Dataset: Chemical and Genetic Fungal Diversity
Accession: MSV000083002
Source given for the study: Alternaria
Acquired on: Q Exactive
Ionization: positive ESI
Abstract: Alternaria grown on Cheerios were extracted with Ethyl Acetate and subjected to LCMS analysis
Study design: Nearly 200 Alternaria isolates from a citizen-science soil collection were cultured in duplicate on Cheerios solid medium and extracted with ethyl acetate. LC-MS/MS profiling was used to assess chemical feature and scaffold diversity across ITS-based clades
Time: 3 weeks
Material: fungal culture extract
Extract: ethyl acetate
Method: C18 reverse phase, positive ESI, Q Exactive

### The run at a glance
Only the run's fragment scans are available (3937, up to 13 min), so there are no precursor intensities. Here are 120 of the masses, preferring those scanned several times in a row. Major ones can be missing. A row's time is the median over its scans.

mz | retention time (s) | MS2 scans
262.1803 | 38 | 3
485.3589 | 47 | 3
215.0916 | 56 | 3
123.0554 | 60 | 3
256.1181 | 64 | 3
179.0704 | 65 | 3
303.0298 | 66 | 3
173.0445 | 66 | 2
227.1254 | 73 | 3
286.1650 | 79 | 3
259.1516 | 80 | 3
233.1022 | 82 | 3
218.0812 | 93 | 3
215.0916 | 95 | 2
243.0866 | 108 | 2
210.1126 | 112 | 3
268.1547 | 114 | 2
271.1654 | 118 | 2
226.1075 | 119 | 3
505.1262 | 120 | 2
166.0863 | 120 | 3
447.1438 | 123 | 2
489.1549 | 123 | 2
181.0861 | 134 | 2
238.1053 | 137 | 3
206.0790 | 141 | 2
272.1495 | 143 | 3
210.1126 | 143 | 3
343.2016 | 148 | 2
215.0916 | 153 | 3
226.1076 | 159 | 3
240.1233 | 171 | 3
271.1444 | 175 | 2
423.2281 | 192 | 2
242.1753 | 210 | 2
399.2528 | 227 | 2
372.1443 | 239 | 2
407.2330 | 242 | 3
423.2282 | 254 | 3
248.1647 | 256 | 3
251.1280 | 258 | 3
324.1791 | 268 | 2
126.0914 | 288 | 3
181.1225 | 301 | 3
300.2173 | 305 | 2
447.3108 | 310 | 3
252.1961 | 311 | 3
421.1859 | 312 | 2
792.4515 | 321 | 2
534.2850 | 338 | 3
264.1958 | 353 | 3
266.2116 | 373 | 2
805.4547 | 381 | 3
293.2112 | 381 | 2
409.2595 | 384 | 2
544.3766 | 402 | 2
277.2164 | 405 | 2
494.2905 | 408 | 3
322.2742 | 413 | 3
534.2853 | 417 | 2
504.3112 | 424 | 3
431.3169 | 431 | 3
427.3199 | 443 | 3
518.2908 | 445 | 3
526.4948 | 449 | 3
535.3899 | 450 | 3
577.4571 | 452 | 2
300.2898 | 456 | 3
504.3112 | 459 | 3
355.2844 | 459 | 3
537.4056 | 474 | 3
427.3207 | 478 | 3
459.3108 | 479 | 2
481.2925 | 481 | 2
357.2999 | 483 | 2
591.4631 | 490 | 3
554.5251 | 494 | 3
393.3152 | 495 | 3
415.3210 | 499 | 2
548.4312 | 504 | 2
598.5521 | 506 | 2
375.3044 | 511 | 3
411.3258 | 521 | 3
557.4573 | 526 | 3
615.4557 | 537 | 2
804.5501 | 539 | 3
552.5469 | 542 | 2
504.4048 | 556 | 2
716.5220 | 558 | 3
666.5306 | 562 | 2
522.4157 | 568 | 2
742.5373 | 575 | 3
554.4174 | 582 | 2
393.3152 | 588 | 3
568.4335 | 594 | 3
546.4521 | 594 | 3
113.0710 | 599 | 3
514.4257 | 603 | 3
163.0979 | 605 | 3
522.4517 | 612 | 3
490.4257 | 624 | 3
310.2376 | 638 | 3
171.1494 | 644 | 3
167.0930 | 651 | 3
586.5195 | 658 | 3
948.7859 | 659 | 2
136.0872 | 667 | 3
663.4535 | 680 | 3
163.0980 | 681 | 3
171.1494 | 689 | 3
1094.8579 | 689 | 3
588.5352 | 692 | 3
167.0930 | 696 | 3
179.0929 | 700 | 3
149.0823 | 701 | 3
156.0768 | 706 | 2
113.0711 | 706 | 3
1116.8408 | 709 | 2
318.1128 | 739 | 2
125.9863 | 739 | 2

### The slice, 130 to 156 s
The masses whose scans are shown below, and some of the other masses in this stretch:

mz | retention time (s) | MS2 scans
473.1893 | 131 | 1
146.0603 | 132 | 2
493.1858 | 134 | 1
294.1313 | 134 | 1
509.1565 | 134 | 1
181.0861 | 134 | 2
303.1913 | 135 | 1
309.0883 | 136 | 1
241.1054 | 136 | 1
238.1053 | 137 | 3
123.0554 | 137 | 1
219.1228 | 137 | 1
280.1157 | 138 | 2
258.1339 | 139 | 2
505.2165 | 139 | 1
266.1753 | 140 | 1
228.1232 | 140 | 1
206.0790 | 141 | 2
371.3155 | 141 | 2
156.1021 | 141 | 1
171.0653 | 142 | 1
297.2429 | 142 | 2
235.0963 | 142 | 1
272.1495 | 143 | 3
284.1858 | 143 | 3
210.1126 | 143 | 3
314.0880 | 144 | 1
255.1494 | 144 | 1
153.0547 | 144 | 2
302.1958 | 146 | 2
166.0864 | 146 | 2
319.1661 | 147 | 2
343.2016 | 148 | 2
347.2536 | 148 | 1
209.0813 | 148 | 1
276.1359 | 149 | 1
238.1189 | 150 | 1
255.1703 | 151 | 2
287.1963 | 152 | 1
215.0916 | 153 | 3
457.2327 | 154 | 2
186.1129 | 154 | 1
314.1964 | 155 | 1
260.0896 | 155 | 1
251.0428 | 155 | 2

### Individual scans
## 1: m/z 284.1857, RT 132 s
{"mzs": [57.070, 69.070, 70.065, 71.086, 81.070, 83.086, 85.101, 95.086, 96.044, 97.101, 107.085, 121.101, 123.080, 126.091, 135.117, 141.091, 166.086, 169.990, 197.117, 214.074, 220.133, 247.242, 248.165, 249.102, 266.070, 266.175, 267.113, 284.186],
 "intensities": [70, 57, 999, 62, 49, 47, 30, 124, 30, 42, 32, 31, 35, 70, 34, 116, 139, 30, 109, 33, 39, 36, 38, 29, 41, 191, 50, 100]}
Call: The ion is C15H26NO4+. Estimated probability 1.00. Class: Organooxygen compounds.
Assigned peaks:
- m/z 57.070 C4H9+
- m/z 69.070 C5H9+
- m/z 70.065 C4H8N+
- m/z 71.086 C5H11+
- m/z 81.070 C6H9+
- m/z 83.086 C6H11+
- m/z 95.086 C7H11+ (loss of C8H15NO4)
- m/z 97.101 C7H13+ (loss of C8H13NO4)
- m/z 126.091 C7H12NO+ (loss of C8H14O3)
- m/z 141.091 C8H13O2+ (loss of C7H13NO2)
- m/z 166.086 C9H12NO2+ (loss of C6H14O2)
- m/z 197.117 C11H17O3+ (loss of C4H9NO)
- m/z 266.175 C15H24NO3+ (loss of H2O)
- m/z 284.186 C15H26NO4+ (precursor)

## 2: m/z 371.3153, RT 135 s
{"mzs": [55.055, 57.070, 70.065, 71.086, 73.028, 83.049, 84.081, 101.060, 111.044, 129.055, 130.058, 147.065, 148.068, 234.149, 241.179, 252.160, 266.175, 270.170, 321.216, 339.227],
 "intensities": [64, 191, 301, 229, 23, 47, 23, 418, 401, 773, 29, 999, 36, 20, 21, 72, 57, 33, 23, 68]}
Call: Low-mass fragments fit 147.065 C6H11O4+, 129.055 C6H9O3+, 111.044 C6H7O2+, 101.060 C5H9O2+, 71.086 C5H11+, 70.065 C4H8N+, 57.070 C4H9+, 55.055 C4H7+. Commonly read as 70.065 (proline immonium), though other structures fit. No confident formula. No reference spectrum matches.

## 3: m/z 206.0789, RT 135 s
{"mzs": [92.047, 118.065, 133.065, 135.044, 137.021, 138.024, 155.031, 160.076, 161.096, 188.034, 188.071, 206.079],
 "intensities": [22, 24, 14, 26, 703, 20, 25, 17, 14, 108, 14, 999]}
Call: Ion C9H13NNaO3+, likely [M+Na]+ of C9H13NO3; structure open. Estimated probability 0.73.
Assigned peaks:
- m/z 137.021 C5H6NaO3+ (loss of C4H7N)
- m/z 206.079 C9H13NNaO3+ (precursor)

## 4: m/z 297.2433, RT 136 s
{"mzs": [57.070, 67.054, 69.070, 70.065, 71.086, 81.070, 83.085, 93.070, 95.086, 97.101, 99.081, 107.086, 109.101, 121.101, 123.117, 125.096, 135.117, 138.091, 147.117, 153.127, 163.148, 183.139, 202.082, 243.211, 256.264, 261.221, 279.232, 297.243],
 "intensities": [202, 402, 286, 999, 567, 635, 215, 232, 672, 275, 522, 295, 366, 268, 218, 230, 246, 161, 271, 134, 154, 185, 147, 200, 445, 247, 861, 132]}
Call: Neutral losses: H2O to 279.232, 2 H2O to 261.221, 3 H2O to 243.211. Low-mass fragments fit 163.148 C12H19+, 153.127 C10H17O+, 135.117 C10H15+, 125.096 C8H13O+, 123.117 C9H15+, 121.101 C9H13+, 109.101 C8H13+, 107.086 C8H11+, 99.081 C6H11O+, 97.101 C7H13+, 95.086 C7H11+, 93.070 C7H9+, 83.085 C6H11+, 81.070 C6H9+, 71.086 C5H11+, 70.065 C4H8N+, 69.070 C5H9+, 67.054 C5H7+, 57.070 C4H9+. Commonly read as 70.065 (proline immonium), though other structures fit. No confident formula. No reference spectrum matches.

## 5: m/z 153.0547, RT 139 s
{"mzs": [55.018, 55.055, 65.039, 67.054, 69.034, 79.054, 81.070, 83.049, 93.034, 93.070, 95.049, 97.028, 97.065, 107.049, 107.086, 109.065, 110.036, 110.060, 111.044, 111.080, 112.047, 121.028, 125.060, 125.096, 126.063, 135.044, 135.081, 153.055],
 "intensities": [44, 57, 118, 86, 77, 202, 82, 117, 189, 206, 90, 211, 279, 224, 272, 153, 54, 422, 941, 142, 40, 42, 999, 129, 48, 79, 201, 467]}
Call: The ion is C8H9O3+. Estimated probability 1.00.
Assigned peaks:
- m/z 55.018 C3H3O+ (loss of C5H6O2)
- m/z 55.055 C4H7+ (loss of C4H2O3)
- m/z 65.039 C5H5+ (loss of C3H4O3)
- m/z 67.054 C5H7+ (loss of C3H2O3)
- m/z 69.034 C4H5O+ (loss of C4H4O2)
- m/z 79.054 C6H7+ (loss of C2H2O3)
- m/z 81.070 C6H9+ (loss of C2O3)
- m/z 83.049 C5H7O+ (loss of C3H2O2)
- m/z 93.034 C6H5O+ (loss of C2H4O2)
- m/z 95.049 C6H7O+ (loss of C2H2O2)
- m/z 97.028 C5H5O2+ (loss of C3H4O)
- m/z 97.065 C6H9O+ (loss of C2O2)
- m/z 107.049 C7H7O+ (loss of CH2O2)
- m/z 109.065 C7H9O+ (loss of CO2)
- m/z 111.044 C6H7O2+ (loss of C2H2O)
- m/z 121.028 C7H5O2+ (loss of CH4O)
- m/z 125.060 C7H9O2+ (loss of CO)
- m/z 135.044 C8H7O2+ (loss of H2O)
- m/z 153.055 C8H9O3+ (precursor)

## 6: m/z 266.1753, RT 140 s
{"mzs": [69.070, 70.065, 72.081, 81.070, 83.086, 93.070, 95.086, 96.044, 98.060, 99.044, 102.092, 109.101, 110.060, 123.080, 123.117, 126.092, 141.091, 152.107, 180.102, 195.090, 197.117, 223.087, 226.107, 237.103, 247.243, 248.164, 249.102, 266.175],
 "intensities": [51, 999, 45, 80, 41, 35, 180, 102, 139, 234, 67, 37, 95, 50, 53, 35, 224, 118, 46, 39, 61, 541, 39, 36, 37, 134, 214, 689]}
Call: The ion is C15H24NO3+. Estimated probability 1.00.
Assigned peaks:
- m/z 69.070 C5H9+ (loss of C10H15NO3)
- m/z 70.065 C4H8N+ (loss of C11H16O3)
- m/z 72.081 C4H10N+ (loss of C11H14O3)
- m/z 81.070 C6H9+ (loss of C9H15NO3)
- m/z 83.086 C6H11+ (loss of C9H13NO3)
- m/z 95.086 C7H11+ (loss of C8H13NO3)
- m/z 96.044 C5H6NO+ (loss of C10H18O2)
- m/z 98.060 C5H8NO+ (loss of C10H16O2)
- m/z 99.044 C5H7O2+ (loss of C10H17NO)
- m/z 102.092 C5H12NO+ (loss of C10H12O2)
- m/z 110.060 C6H8NO+ (loss of C9H16O2)
- m/z 123.080 C8H11O+ (loss of C7H13NO2)
- m/z 123.117 C9H15+ (loss of C6H9NO3)
- m/z 141.091 C8H13O2+ (loss of C7H11NO)
- m/z 152.107 C9H14NO+ (loss of C6H10O2)
- m/z 180.102 C10H14NO2+ (loss of C5H10O)
- m/z 197.117 C11H17O3+ (loss of C4H7N)
- m/z 248.164 C15H22NO2+ (loss of H2O)
- m/z 266.175 C15H24NO3+ (precursor)

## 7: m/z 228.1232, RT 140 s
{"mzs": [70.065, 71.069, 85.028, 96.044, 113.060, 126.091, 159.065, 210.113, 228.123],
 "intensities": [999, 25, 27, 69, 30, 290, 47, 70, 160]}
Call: Ion C11H18NO4+, likely [M+H]+ of C11H17NO4; structure open. Estimated probability 0.86.
Assigned peaks:
- m/z 70.065 C4H8N+ (loss of C7H10O4)
- m/z 96.044 C5H6NO+ (loss of C6H12O3)
- m/z 126.091 C7H12NO+ (loss of C4H6O3)
- m/z 159.065 C7H11O4+ (loss of C4H7N)
- m/z 210.113 C11H16NO3+ (loss of H2O)
- m/z 228.123 C11H18NO4+ (precursor)

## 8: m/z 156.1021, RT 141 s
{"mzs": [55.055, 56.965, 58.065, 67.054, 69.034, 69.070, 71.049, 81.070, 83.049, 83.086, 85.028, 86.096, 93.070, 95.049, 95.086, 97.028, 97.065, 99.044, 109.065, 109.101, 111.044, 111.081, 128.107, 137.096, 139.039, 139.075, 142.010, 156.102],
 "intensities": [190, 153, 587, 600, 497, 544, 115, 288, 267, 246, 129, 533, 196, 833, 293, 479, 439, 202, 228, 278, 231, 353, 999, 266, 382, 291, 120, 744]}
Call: [M+H]+ of C8H13NO2; a weak lead is Bemegride, CCC1(C)CC(=O)NC(=O)C1 or something close to it. Estimated probability 0.54.
Ranked candidates for C8H13NO2 [M+H]+:
- Bemegride, CCC1(C)CC(=O)NC(=O)C1: 34%
- 3,3-diethylpyrrolidine-2,5-dione, CCC1(CC)CC(=O)NC1=O: 5%
- none of these: 61%
Assigned peaks:
- m/z 55.055 C4H7+ (loss of C4H7NO2)
- m/z 58.065 C3H8N+ (loss of C5H6O2)
- m/z 67.054 C5H7+ (loss of C3H7NO2)
- m/z 69.034 C4H5O+ (loss of C4H9NO)
- m/z 69.070 C5H9+ (loss of C3H5NO2)
- m/z 71.049 C4H7O+ (loss of C4H7NO)
- m/z 81.070 C6H9+ (loss of C2H5NO2)
- m/z 83.049 C5H7O+ (loss of C3H7NO)
- m/z 83.086 C6H11+ (loss of C2H3NO2)
- m/z 85.028 C4H5O2+ (loss of C4H9N)
- m/z 86.096 C5H12N+ (loss of C3H2O2)
- m/z 93.070 C7H9+ (loss of CH5NO2)
- m/z 95.049 C6H7O+ (loss of C2H7NO)
- m/z 95.086 C7H11+ (loss of CH3NO2)
- m/z 97.028 C5H5O2+ (loss of C3H9N)
- m/z 97.065 C6H9O+ (loss of C2H5NO)
- m/z 99.044 C5H7O2+ (loss of C3H7N)
- m/z 109.065 C7H9O+ (loss of CH5NO)
- m/z 111.044 C6H7O2+ (loss of C2H7N)
- m/z 111.081 C7H11O+ (loss of CH3NO)
- m/z 128.107 C7H14NO+ (loss of CO)
- m/z 139.075 C8H11O2+ (loss of NH3)
- m/z 156.102 C8H14NO2+ (precursor)

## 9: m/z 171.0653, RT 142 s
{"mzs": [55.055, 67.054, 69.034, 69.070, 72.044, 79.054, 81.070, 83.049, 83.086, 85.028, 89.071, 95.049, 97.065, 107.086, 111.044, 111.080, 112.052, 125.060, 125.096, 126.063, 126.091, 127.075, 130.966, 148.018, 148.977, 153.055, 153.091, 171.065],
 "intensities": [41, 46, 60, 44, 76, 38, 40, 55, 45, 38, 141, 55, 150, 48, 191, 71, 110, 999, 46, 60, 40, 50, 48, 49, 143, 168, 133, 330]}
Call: Ion C8H11O4+, likely [M+H]+ of C8H10O4; structure open. Estimated probability 0.97.
Ranked candidates for C8H10O4 [M+H]+:
- Penicillic acid, C=C(C)C(=O)C(=CC(=O)O)OC: 15%
- 5-hydroxy-4-methoxy-5-prop-1-en-2-ylfuran-2-one, C=C(C)C1(O)OC(=O)C=C1OC: 6%
- none of these: 79%
Assigned peaks:
- m/z 55.055 C4H7+ (loss of C4H4O4)
- m/z 67.054 C5H7+ (loss of C3H4O4)
- m/z 69.034 C4H5O+ (loss of C4H6O3)
- m/z 69.070 C5H9+ (loss of C3H2O4)
- m/z 83.049 C5H7O+ (loss of C3H4O3)
- m/z 83.086 C6H11+ (loss of C2O4)
- m/z 95.049 C6H7O+ (loss of C2H4O3)
- m/z 97.065 C6H9O+ (loss of C2H2O3)
- m/z 111.044 C6H7O2+ (loss of C2H4O2)
- m/z 125.060 C7H9O2+ (loss of CH2O2)
- m/z 127.075 C7H11O2+ (loss of CO2)
- m/z 153.055 C8H9O3+ (loss of H2O)
- m/z 171.065 C8H11O4+ (precursor)

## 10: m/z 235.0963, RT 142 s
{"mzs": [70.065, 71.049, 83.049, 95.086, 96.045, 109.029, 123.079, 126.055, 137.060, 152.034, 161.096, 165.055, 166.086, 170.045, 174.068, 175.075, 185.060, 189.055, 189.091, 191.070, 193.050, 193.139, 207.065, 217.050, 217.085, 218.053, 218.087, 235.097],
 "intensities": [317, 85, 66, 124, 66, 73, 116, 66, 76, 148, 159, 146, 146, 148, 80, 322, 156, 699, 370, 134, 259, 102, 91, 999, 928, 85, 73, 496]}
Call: Neutral losses: H2O to 217.085, CH2O2 to 189.091, C2H6O to 189.055, C2H4O2 to 175.075. Low-mass fragments fit 166.086 C9H12NO2+, 137.060 C8H9O2+, 126.055 C6H8NO2+, 109.029 C6H5O2+, 96.045 C5H6NO+, 95.086 C7H11+, 83.049 C5H7O+, 71.049 C4H7O+, 70.065 C4H8N+. Commonly read as 70.065 (proline immonium), though other structures fit. No confident formula. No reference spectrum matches.

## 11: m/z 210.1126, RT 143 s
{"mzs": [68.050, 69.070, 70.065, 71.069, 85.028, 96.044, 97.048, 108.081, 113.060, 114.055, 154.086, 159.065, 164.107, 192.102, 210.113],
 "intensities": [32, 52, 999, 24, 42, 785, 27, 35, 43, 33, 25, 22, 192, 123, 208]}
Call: Comes out with scan 7, and together they fit one molecule, C11H17NO4, as [M+H]+ there and [M+H-H2O]+ here. That would make the ion C11H16NO3+.
Assigned peaks:
- m/z 69.070 C5H9+ (loss of C6H7NO3)
- m/z 70.065 C4H8N+ (loss of C7H8O3)
- m/z 85.028 C4H5O2+ (loss of C7H11NO)
- m/z 96.044 C5H6NO+ (loss of C6H10O2)
- m/z 113.060 C6H9O2+ (loss of C5H7NO)
- m/z 164.107 C10H14NO+ (loss of CH2O2)
- m/z 192.102 C11H14NO2+ (loss of H2O)
- m/z 210.113 C11H16NO3+ (precursor)

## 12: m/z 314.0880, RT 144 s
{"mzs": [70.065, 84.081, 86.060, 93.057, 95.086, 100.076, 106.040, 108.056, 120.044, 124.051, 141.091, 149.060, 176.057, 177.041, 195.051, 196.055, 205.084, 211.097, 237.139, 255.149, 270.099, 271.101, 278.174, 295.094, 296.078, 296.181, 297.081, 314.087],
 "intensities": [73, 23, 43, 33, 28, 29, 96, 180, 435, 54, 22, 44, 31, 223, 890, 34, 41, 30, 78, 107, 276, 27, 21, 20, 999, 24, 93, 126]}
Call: Tentatively 4-[(2,4-dioxo-1H-pteridin-6-yl)methylamino]benzoic acid, O=C(O)c1ccc(NCc2cnc3[nH]c(=O)[nH]c(=O)c3n2)cc1 (C14H11N5O4, [M+H]+). Estimated probability 0.67.
Ranked candidates for C14H11N5O4 [M+H]+:
- 4-[(2,4-dioxo-1H-pteridin-6-yl)methylamino]benzoic acid, O=C(O)c1ccc(NCc2cnc3[nH]c(=O)[nH]c(=O)c3n2)cc1: 67%
- none of these: 33%
Assigned peaks:
- m/z 106.040 C5H4N3+
- m/z 108.056 C5H6N3+
- m/z 120.044 C7H6NO+ (loss of C7H6N4O3)
- m/z 124.051 C5H6N3O+ (loss of C9H6N2O3)
- m/z 149.060 C9H9O2+ (loss of C5H3N5O2)
- m/z 177.041 C7H5N4O2+ (loss of C7H7NO2)
- m/z 195.051 C7H7N4O3+ (loss of C7H5NO)
- m/z 270.099 C13H12N5O2+ (loss of CO2)
- m/z 296.078 C14H10N5O3+ (loss of H2O)
- m/z 314.087 C14H12N5O4+ (precursor)

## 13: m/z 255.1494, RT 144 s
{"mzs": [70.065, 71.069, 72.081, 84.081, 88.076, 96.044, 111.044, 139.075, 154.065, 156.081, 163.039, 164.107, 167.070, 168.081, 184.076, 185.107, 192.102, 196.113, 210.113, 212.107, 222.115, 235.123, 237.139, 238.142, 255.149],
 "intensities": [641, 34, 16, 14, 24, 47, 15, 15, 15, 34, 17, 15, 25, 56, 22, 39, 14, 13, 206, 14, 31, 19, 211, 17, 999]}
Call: Ion C16H19N2O+, likely [M+H]+ of C16H18N2O; structure open. Estimated probability 0.85. Class: Ergoline and derivatives.
Assigned peaks:
- m/z 70.065 C4H8N+ (loss of C12H11NO)
- m/z 96.044 C5H6NO+ (loss of C11H13N)
- m/z 156.081 C11H10N+ (loss of C5H9NO)
- m/z 168.081 C12H10N+ (loss of C4H9NO)
- m/z 185.107 C12H13N2+ (loss of C4H6O)
- m/z 237.139 C16H17N2+ (loss of H2O)
- m/z 255.149 C16H19N2O+ (precursor)

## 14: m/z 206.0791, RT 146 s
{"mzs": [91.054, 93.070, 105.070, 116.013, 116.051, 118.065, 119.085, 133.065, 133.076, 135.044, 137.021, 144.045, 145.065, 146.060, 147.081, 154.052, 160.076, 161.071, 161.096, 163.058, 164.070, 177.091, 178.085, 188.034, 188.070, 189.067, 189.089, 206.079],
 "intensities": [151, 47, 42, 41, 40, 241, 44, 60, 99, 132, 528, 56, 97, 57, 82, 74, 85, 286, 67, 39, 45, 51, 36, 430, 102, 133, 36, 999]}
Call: Tentative composition C9H13NNaO3+. This scan alone may not settle the call.

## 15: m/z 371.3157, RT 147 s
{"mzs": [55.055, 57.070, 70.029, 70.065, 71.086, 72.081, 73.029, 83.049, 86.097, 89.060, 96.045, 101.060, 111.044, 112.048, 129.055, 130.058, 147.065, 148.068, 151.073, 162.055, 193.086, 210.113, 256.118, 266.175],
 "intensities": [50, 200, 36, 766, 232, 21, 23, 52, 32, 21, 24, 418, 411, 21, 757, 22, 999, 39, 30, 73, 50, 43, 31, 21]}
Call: Low-mass fragments fit 147.065 C6H11O4+, 129.055 C6H9O3+, 111.044 C6H7O2+, 101.060 C5H9O2+, 83.049 C5H7O+, 71.086 C5H11+, 70.065 C4H8N+, 57.070 C4H9+, 55.055 C4H7+. Commonly read as 70.065 (proline immonium), though other structures fit. No confident formula. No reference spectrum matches.

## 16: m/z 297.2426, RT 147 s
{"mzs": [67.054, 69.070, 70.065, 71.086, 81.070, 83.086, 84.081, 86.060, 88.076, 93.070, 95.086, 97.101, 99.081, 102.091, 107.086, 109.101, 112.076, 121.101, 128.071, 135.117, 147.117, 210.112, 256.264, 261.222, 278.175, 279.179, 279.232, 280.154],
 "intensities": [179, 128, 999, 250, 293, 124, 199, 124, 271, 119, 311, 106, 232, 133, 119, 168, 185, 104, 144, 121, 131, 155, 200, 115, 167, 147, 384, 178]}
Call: Neutral losses: H2O to 279.232, 2 H2O to 261.222. Low-mass fragments fit 135.117 C10H15+, 121.101 C9H13+, 109.101 C8H13+, 107.086 C8H11+, 99.081 C6H11O+, 97.101 C7H13+, 95.086 C7H11+, 93.070 C7H9+, 88.076 C4H10NO+, 86.060 C4H8NO+, 84.081 C5H10N+, 83.086 C6H11+, 81.070 C6H9+, 71.086 C5H11+, 70.065 C4H8N+, 69.070 C5H9+, 67.054 C5H7+. Commonly read as 84.081 (lysine or pipecolate immonium), 70.065 (proline immonium), though other structures fit. No confident formula. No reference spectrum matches.

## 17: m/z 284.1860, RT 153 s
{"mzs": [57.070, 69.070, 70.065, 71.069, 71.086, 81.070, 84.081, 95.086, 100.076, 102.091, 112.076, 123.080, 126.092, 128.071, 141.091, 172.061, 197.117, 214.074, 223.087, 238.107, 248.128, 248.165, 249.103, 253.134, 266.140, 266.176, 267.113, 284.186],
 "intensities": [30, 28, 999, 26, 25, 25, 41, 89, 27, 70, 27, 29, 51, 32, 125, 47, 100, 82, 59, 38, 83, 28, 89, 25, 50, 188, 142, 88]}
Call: Tentative: *N1C=CCC1 with * = one 11:1;O3 acyl chain (C15H25NO4, [M+H]+).
Assigned peaks:
- m/z 70.065 C4H8N+
- m/z 95.086 C7H11+ (loss of C8H15NO4)
- m/z 123.080 C8H11O+ (loss of C7H15NO3)
- m/z 126.092 C7H12NO+ (loss of C8H14O3)
- m/z 141.091 C8H13O2+ (loss of C7H13NO2)
- m/z 197.117 C11H17O3+ (loss of C4H9NO)
- m/z 248.165 C15H22NO2+ (loss of 2 H2O)
- m/z 266.176 C15H24NO3+ (loss of H2O)
- m/z 284.186 C15H26NO4+ (precursor)

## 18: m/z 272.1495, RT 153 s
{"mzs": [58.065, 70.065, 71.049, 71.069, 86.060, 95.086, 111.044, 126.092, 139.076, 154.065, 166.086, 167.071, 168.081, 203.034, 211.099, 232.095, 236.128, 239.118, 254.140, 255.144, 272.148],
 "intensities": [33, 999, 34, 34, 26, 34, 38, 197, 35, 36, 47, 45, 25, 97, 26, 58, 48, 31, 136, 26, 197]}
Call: Ion C13H22NO5+, likely [M+H]+ of C13H21NO5; structure open. Estimated probability 0.73.
Assigned peaks:
- m/z 70.065 C4H8N+
- m/z 126.092 C7H12NO+ (loss of C6H10O4)
- m/z 166.086 C9H12NO2+ (loss of C4H10O3)
- m/z 167.071 C9H11O3+ (loss of C4H11NO2)
- m/z 236.128 C13H18NO3+ (loss of 2 H2O)
- m/z 272.148 C13H22NO5+ (precursor)

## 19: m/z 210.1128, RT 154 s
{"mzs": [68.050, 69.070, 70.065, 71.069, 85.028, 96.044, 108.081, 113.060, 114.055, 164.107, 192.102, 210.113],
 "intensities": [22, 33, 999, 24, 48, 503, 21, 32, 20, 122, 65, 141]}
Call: This mass peaks at the same time as that of scan 7, and together they fit one molecule, C11H17NO4, as [M+H]+ there and [M+H-H2O]+ here. That would make the ion C11H16NO3+.
Assigned peaks:
- m/z 70.065 C4H8N+ (loss of C7H8O3)
- m/z 85.028 C4H5O2+ (loss of C7H11NO)
- m/z 96.044 C5H6NO+ (loss of C6H10O2)
- m/z 164.107 C10H14NO+ (loss of CH2O2)
- m/z 192.102 C11H14NO2+ (loss of H2O)
- m/z 210.113 C11H16NO3+ (precursor)

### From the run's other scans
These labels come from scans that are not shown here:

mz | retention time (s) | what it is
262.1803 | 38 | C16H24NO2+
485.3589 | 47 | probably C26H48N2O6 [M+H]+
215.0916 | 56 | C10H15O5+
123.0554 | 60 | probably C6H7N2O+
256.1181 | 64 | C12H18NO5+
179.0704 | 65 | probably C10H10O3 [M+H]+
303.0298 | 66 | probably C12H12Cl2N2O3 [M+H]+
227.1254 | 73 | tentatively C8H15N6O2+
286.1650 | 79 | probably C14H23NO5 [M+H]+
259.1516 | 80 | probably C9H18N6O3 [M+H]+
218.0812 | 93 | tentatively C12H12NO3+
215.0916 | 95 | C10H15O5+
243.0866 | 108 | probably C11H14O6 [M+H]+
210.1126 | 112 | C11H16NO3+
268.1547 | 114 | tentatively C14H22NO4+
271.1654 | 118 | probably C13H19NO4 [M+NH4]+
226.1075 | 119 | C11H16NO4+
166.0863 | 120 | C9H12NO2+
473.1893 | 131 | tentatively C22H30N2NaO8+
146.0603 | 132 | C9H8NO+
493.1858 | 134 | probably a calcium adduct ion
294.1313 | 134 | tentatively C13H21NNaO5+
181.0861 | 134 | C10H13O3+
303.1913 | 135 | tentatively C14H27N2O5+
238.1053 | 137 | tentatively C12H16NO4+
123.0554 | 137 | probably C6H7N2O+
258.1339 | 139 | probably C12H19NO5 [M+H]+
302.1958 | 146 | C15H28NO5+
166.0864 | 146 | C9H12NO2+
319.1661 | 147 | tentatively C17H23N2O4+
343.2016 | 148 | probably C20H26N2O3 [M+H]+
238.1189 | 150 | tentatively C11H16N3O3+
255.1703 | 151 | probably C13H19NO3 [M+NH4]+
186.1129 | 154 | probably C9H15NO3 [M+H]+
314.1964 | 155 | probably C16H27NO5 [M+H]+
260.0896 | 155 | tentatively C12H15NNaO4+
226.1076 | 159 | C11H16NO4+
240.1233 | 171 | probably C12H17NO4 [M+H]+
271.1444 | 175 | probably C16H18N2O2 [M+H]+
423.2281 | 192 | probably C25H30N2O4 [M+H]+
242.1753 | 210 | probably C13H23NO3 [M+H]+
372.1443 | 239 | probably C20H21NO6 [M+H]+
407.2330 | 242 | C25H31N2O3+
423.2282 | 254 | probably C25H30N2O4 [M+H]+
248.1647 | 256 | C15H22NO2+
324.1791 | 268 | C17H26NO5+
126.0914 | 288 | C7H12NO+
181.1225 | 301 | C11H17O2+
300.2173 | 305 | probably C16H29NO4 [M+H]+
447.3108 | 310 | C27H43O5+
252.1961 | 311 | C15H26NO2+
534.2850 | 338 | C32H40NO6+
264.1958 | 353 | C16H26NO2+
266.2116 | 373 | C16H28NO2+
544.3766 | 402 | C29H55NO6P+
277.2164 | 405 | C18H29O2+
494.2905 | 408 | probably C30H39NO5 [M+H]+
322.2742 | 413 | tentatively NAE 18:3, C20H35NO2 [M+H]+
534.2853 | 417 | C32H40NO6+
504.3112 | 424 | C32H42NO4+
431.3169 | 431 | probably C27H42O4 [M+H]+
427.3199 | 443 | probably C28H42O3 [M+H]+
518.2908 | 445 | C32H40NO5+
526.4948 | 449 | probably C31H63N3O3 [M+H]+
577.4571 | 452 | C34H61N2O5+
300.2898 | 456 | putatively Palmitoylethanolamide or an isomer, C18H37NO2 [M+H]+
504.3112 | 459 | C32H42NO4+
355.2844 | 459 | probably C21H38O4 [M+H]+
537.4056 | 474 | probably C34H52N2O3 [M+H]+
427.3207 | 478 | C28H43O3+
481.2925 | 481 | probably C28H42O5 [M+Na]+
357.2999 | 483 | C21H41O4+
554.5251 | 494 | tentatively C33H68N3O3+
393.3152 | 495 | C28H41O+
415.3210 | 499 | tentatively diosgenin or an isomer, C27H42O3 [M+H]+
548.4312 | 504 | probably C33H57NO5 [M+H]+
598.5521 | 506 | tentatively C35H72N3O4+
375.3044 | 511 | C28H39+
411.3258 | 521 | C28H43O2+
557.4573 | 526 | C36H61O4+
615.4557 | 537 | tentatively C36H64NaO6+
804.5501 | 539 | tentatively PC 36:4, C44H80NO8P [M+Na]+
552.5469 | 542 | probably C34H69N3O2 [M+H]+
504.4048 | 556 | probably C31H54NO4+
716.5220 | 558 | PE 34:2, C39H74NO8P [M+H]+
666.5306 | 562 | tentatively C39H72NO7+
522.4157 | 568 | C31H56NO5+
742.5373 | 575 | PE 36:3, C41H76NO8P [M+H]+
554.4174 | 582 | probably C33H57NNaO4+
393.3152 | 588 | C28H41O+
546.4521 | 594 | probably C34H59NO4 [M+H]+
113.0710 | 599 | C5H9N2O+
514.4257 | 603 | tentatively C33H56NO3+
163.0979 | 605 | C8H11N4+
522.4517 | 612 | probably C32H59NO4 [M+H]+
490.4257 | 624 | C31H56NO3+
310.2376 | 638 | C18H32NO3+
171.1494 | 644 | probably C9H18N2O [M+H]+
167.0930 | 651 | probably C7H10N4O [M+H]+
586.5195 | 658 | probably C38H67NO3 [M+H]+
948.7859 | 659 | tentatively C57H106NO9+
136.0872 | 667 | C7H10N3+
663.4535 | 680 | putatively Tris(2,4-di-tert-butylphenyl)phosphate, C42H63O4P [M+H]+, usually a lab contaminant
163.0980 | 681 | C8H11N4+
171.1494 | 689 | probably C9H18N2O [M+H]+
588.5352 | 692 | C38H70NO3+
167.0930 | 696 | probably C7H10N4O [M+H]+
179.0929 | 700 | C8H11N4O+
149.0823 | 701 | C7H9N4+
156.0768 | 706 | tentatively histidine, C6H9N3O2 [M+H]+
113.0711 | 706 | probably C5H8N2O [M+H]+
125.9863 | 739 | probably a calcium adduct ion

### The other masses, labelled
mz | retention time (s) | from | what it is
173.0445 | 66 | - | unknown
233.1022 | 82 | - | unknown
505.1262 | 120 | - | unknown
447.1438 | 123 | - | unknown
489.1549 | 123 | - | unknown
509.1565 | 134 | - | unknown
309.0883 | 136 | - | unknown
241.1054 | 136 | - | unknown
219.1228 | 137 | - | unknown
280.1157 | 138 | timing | probably [M+Na]+ of the molecule that gives 258.1339 (C12H19NO5)
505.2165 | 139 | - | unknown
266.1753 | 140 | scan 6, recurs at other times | C15H24NO3+ (perhaps background, or a peak's tail)
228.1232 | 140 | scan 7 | probably C11H17NO4 [M+H]+
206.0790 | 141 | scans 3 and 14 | probably C9H13NO3 [M+Na]+
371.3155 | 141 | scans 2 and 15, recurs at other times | unknown (perhaps background, or a peak's tail)
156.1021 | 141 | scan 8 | tentatively Bemegride or an isomer, C8H13NO2 [M+H]+
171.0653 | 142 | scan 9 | probably C8H10O4 [M+H]+
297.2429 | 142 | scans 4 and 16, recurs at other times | unknown (perhaps background, or a peak's tail)
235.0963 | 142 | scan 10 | unknown
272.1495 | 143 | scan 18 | probably C13H21NO5 [M+H]+
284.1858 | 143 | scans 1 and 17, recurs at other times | probably C15H25NO4 [M+H]+ (perhaps background, or a peak's tail)
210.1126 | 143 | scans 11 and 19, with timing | probably [M+H-H2O]+ of the molecule that gives 228.1232 (C11H17NO4)
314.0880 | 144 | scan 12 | tentatively 4-[(2,4-dioxo-1H-pteridin-6-yl)methylamino]benzoic acid, C14H11N5O4 [M+H]+
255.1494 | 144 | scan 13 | probably C16H18N2O [M+H]+
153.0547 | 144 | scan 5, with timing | probably [M+H-H2O]+ of the molecule that gives 171.0653 (C8H10O4)
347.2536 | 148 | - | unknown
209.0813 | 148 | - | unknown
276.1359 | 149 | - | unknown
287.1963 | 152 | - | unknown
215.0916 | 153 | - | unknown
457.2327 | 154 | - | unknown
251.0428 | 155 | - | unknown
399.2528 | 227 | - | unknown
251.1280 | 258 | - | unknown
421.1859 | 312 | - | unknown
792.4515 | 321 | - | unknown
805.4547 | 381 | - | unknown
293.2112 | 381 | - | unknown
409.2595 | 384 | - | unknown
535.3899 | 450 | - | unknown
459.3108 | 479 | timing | probably [M+H]+ of the molecule that gives 481.2925 (C28H42O5)
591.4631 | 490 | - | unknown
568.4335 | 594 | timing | probably [M+Na]+ of the molecule that gives 546.4521 (C34H59NO4)
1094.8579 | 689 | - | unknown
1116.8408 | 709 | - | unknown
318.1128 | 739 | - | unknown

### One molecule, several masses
- At 139 s, 2 masses probably come from one molecule, C12H19NO5: 258.1339 [M+H]+ and 280.1157 [M+Na]+.
- At 140 s, 2 masses probably come from one molecule, C11H17NO4: 228.1232 [M+H]+ and 210.1126 [M+H-H2O]+.
- At 142 s, 2 masses probably come from one molecule, C8H10O4: 171.0653 [M+H]+ and 153.0547 [M+H-H2O]+.
- At 481 s, 2 masses probably come from one molecule, C28H42O5: 481.2925 [M+Na]+ and 459.3108 [M+H]+.
- At 594 s, 2 masses probably come from one molecule, C34H59NO4: 546.4521 [M+H]+ and 568.4335 [M+Na]+.